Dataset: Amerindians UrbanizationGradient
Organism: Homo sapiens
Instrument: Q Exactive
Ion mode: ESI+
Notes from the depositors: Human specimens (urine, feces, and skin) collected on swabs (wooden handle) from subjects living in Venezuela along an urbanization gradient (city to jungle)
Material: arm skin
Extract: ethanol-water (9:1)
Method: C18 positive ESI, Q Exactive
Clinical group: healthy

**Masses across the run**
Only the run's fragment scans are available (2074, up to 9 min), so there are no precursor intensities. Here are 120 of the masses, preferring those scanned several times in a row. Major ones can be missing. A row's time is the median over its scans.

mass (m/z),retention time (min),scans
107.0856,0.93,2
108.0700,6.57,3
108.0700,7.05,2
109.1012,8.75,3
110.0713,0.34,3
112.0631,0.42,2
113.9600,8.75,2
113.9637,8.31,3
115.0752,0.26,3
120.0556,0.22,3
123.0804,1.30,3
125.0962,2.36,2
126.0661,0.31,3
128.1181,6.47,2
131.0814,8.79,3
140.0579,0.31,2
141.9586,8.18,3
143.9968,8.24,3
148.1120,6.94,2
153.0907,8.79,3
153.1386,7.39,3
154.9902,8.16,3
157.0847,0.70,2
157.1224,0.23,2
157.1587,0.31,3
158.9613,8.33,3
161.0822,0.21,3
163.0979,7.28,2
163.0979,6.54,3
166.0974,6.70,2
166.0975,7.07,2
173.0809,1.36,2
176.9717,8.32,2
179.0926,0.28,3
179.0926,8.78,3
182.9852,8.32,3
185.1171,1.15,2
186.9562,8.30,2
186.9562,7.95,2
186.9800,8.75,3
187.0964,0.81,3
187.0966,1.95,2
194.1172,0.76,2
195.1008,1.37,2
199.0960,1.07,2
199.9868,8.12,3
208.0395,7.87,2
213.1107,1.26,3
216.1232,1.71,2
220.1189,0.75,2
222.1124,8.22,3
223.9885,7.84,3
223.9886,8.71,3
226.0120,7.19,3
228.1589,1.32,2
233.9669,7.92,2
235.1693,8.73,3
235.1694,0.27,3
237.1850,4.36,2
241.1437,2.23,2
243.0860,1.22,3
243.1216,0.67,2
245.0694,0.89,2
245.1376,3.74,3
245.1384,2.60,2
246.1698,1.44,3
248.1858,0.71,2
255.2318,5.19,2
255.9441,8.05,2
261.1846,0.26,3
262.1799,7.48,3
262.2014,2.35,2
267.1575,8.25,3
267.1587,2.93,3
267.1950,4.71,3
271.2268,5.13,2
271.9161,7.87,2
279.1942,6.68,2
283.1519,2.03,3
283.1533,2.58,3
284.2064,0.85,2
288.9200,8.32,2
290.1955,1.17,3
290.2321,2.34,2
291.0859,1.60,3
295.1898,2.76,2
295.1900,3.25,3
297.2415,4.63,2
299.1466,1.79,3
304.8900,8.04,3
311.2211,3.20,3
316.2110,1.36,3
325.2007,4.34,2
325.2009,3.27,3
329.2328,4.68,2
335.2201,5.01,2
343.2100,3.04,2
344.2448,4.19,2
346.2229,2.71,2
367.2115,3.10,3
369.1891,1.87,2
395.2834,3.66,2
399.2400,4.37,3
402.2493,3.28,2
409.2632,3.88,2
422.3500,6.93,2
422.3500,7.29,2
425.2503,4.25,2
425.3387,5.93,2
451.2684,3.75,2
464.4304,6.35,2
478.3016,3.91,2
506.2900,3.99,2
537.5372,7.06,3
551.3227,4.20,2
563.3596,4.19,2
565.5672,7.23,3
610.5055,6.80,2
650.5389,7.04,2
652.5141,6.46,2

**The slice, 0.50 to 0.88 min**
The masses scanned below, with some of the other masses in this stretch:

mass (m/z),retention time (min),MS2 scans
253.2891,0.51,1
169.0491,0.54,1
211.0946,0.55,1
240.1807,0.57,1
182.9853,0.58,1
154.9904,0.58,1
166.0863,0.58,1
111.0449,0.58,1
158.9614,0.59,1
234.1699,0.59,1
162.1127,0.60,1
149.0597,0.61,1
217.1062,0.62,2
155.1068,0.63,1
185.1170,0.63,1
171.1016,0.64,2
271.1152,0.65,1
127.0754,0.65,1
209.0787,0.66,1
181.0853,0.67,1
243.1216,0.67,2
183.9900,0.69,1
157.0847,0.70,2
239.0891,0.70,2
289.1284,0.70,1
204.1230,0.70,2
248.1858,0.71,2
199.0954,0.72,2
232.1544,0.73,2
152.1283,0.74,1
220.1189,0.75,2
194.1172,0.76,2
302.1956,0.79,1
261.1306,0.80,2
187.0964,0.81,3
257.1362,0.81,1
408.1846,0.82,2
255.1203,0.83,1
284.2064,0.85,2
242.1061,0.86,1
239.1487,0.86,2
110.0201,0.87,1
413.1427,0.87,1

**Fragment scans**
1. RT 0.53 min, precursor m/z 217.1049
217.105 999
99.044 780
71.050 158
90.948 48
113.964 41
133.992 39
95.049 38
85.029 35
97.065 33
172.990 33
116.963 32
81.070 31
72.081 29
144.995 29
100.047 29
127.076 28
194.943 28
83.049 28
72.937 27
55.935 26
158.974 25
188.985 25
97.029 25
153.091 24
C8H18NaO5+; most likely C8H18O5 as [M+Na]+. No structure assigned.
Peaks:
- 217.105 = precursor
- 99.044 = C5H7O2+
- 97.065 = C6H9O+
- 95.049 = C6H7O+
- 85.029 = C4H5O2+
- 71.050 = C4H7O+

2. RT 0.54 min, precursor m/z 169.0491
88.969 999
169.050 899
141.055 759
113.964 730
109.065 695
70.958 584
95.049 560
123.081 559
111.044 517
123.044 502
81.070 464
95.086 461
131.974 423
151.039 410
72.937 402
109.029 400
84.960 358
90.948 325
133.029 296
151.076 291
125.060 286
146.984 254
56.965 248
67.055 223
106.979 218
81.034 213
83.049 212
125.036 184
Mass differences fit H2O to 151.039, CO to 141.055, CH2O2 to 123.044, C2H2O3 to 95.049. Small ions: 81.070 C6H9+, 67.055 C5H7+.

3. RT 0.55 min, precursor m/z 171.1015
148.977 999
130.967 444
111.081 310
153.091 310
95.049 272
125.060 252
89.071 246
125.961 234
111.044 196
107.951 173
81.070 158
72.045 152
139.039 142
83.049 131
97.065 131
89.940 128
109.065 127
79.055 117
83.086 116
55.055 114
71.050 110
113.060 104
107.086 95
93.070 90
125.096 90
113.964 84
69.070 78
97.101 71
C9H15O3+; most likely C9H14O3 as [M+H]+. No structure assigned.

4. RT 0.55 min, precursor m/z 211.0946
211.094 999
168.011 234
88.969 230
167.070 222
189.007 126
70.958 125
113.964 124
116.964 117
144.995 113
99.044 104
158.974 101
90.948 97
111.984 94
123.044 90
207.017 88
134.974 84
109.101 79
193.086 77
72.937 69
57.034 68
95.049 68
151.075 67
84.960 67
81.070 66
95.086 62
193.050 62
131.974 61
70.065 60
Small ions: 109.101 C8H13+, 95.086 C7H11+, 81.070 C6H9+, 70.065 C4H8N+, 57.034 C3H5O+. Possible markers: 70.065 (proline immonium).

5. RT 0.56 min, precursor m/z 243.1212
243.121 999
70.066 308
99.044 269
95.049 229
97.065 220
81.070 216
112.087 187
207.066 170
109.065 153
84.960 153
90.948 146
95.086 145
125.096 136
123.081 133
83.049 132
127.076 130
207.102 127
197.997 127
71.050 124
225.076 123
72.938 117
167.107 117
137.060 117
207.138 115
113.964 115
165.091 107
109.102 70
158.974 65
Small ions: 109.102 C8H13+, 95.086 C7H11+, 81.070 C6H9+, 71.050 C4H7O+, 70.066 C4H8N+. Possible markers: 70.066 (proline immonium).

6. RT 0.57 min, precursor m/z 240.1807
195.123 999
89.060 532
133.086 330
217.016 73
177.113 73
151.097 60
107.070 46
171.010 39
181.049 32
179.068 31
Likely 3,6,9,12-Tetraoxatetradecan-1-ol, CCOCCOCCOCCOCCO (C10H22O5, [M+NH4]+).
Possible structures for C10H22O5 [M+NH4]+ (probability):
- 3,6,9,12-Tetraoxatetradecan-1-ol, CCOCCOCCOCCOCCO (72%)
- other (28%)
Peaks:
- 195.123 = C8H19O5+ loss of C2H7N
- 177.113 = C8H17O4+
- 151.097 = C6H15O4+ from *OCCOCCOCCO
- 107.070 = C4H11O3+ from *OCCOCCO
- 89.060 = C4H9O2+

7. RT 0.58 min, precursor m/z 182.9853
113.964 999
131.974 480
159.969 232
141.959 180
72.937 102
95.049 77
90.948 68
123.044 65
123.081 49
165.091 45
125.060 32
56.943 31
Reads as iron adduct ion (FeC5H7N2O2+). This scan alone may not settle the call.

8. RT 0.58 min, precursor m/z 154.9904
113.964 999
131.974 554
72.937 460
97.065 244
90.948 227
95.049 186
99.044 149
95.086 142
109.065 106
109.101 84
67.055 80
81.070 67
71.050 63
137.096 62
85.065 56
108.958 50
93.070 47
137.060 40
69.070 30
Reads as iron adduct ion (FeC4H7N2O+).

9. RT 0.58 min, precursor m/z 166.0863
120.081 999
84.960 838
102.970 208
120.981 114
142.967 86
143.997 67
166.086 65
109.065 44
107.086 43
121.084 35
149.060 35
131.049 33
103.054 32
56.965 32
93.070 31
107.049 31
Likely Phenylalanine, NC(Cc1ccccc1)C(=O)O (C9H11NO2, [M+H]+). Some main peaks are unassigned, so the spectrum may be mixed.

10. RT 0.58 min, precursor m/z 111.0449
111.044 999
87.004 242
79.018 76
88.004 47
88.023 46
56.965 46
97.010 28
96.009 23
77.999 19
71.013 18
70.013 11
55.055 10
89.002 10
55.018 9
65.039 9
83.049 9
The ion is C6H7O2+. This scan alone may not settle the call.

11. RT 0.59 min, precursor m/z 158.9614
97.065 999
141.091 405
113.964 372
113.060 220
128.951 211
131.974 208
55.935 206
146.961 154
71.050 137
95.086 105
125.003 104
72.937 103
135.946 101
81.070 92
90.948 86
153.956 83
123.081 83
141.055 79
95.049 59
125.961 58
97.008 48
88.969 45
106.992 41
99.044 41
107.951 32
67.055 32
Reads as salt cluster ion. This scan alone may not settle the call.

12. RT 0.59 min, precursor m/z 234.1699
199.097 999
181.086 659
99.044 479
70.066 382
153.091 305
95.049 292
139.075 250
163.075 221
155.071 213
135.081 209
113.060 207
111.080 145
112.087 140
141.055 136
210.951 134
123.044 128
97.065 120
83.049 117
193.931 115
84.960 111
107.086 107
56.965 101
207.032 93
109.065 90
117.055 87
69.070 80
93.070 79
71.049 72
Tentative composition C11H24NO4+. This scan alone may not settle the call.

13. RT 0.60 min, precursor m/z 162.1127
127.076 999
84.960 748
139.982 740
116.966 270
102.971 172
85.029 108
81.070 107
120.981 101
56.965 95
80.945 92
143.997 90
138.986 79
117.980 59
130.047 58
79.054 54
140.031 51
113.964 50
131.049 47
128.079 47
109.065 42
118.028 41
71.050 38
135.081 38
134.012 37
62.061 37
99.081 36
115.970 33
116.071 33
C7H16NO3+; most likely C7H12O3 as [M+NH4]+. No structure assigned. Some main peaks are unassigned, so the spectrum may be mixed.

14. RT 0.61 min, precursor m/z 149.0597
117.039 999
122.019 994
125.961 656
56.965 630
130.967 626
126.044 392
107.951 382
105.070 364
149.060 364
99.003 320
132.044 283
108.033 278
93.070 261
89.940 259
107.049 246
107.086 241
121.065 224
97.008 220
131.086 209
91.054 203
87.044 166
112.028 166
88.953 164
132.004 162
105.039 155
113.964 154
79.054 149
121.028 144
Comes out with scan 9, and the two masses fit one molecule, C9H11NO2, as [M+H]+ there and [M+H-NH3]+ here. So this ion is probably C9H9O2+.

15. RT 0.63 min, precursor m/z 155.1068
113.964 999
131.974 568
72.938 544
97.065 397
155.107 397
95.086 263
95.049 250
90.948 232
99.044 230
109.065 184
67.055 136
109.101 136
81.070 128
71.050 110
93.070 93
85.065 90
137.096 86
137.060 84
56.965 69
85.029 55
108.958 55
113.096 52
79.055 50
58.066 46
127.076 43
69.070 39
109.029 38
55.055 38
C9H15O2+; most likely C9H14O2 as [M+H]+. No structure assigned. Some main peaks are unassigned, so the spectrum may be mixed.

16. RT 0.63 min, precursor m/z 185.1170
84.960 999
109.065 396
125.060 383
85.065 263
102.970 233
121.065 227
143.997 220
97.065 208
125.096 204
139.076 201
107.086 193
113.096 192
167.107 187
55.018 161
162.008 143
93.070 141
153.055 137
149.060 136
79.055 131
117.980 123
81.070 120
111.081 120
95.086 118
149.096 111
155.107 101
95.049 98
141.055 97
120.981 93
C10H17O3+; most likely C10H16O3 as [M+H]+. No structure assigned.
Peaks:
- 167.107 = C10H15O2+ loss of H2O
- 155.107 = C9H15O2+ loss of CH2O
- 141.055 = C7H9O3+ loss of C3H8
- 139.076 = C8H11O2+ loss of C2H6O
- 125.060 = C7H9O2+ loss of C3H8O
- 121.065 = C8H9O+
- 113.096 = C7H13O+ loss of C3H4O2
- 111.081 = C7H11O+ loss of C3H6O2
- 109.065 = C7H9O+ loss of C3H8O2
- 107.086 = C8H11+ loss of C2H6O3
- 97.065 = C6H9O+ loss of C4H8O2
- 95.086 = C7H11+ loss of C3H6O3
- 95.049 = C6H7O+ loss of C4H10O2
- 93.070 = C7H9+ loss of C3H8O3
- 85.065 = C5H9O+ loss of C5H8O2
- 81.070 = C6H9+ loss of C4H8O3
- 79.055 = C6H7+ loss of C4H10O3
- 55.018 = C3H3O+ loss of C7H14O2

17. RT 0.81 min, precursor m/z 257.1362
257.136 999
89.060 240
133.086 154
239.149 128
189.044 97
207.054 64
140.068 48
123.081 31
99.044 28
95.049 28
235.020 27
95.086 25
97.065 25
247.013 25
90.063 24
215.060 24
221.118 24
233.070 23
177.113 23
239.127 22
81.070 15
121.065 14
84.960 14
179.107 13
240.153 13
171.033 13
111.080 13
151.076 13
Tentative composition C11H22NaO5+.
Peaks:
- 257.136 = precursor
- 239.127 = C11H20NaO4+ loss of H2O
- 179.107 = C11H15O2+
- 177.113 = C8H17O4+ loss of C3H5NaO
- 151.076 = C9H11O2+
- 121.065 = C8H9O+
- 111.080 = C7H11O+
- 99.044 = C5H7O2+
- 97.065 = C6H9O+
- 95.086 = C7H11+
- 95.049 = C6H7O+
- 89.060 = C4H9O2+ loss of C7H13NaO3
- 81.070 = C6H9+

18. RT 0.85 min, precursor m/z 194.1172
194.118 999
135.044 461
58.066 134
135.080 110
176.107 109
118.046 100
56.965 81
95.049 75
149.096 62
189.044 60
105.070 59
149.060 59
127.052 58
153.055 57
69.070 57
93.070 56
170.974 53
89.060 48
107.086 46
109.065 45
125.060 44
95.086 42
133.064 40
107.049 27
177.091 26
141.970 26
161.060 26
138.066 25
C11H16NO2+; most likely C11H15NO2 as [M+H]+. No structure assigned.
Peaks:
- 194.118 = precursor
- 177.091 = C11H13O2+ loss of NH3
- 176.107 = C11H14NO+ loss of H2O
- 149.060 = C9H9O2+ loss of C2H7N
- 135.044 = C8H7O2+ loss of C3H9N
- 133.064 = C9H9O+ loss of C2H7NO
- 125.060 = C7H9O2+ loss of C4H7N
- 109.065 = C7H9O+ loss of C4H7NO
- 107.086 = C8H11+ loss of C3H5NO2
- 107.049 = C7H7O+ loss of C4H9NO
- 105.070 = C8H9+ loss of C3H7NO2
- 95.086 = C7H11+ loss of C4H5NO2
- 95.049 = C6H7O+ loss of C5H9NO
- 93.070 = C7H9+ loss of C4H7NO2
- 69.070 = C5H9+ loss of C6H7NO2
- 58.066 = C3H8N+ loss of C8H8O2

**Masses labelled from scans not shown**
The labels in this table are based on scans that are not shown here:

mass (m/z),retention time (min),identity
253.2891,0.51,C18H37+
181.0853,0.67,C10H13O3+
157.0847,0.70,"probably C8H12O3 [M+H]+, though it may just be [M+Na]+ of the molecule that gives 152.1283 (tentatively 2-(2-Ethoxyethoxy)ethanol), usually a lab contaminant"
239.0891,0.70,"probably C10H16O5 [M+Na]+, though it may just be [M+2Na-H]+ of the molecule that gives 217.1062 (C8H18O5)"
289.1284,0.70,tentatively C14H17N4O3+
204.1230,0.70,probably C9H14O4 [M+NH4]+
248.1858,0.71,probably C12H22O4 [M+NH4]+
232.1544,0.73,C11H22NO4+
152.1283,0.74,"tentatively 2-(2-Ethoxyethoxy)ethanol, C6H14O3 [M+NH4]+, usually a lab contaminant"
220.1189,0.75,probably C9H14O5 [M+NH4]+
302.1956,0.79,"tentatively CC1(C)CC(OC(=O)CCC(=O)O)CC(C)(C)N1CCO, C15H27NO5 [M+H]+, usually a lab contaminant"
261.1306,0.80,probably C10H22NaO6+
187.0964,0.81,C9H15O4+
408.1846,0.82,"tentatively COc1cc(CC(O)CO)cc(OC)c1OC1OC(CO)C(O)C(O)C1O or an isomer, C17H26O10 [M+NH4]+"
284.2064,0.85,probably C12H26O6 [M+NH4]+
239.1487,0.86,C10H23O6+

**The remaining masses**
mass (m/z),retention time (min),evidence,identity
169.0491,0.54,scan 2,unassigned
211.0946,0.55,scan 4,unassigned
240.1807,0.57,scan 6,"likely 3,6,9,12-Tetraoxatetradecan-1-ol, C10H22O5 [M+NH4]+, usually a lab contaminant"
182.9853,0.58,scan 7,probably an iron adduct ion
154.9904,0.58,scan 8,probably an iron adduct ion
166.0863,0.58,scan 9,"likely Phenylalanine, C9H11NO2 [M+H]+ (the spectrum may be mixed)"
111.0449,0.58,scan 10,probably C6H7O2+
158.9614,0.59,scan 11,probably a salt cluster ion
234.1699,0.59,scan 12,tentatively C11H24NO4+
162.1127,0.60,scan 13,probably C7H12O3 [M+NH4]+ (the spectrum may be mixed)
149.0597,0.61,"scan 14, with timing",probably [M+H-NH3]+ of the molecule that gives 166.0863 (likely Phenylalanine)
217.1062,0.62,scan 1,probably C8H18O5 [M+Na]+
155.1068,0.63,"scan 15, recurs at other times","probably C9H14O2 [M+H]+ (the spectrum may be mixed) (perhaps background, or a peak's tail)"
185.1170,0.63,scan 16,probably C10H16O3 [M+H]+
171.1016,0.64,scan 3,probably C9H14O3 [M+H]+
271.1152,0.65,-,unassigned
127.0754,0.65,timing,probably [M+H-H2O]+ of the molecule that gives 162.1127 (C7H12O3)
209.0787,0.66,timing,probably [M+Na]+ of the molecule that gives 204.1230 (C9H14O4)
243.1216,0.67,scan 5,unassigned
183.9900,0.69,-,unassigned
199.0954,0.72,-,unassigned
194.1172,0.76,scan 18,probably C11H15NO2 [M+H]+
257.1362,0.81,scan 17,tentatively C11H22NaO5+
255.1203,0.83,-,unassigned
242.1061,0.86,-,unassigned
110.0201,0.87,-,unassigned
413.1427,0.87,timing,probably [M+Na]+ of the molecule that gives 408.1846 (tentatively COc1cc(CC(O)CO)cc(OC)c1OC1OC(CO)C(O)C(O)C1O or an isomer)

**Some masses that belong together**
- At 0.58 min, 2 masses probably come from one molecule, likely Phenylalanine (C9H11NO2): 166.0863 [M+H]+ and 149.0597 [M+H-NH3]+.
- At 0.60 min, 2 masses probably come from one molecule, C7H12O3: 162.1127 [M+NH4]+ and 127.0754 [M+H-H2O]+.
- At 0.70 min, 2 masses probably come from one molecule, C9H14O4: 204.1230 [M+NH4]+ and 209.0787 [M+Na]+.
- At 0.82 min, 2 masses probably come from one molecule, tentatively COc1cc(CC(O)CO)cc(OC)c1OC1OC(CO)C(O)C(O)C1O or an isomer (C17H26O10): 408.1846 [M+NH4]+ and 413.1427 [M+Na]+.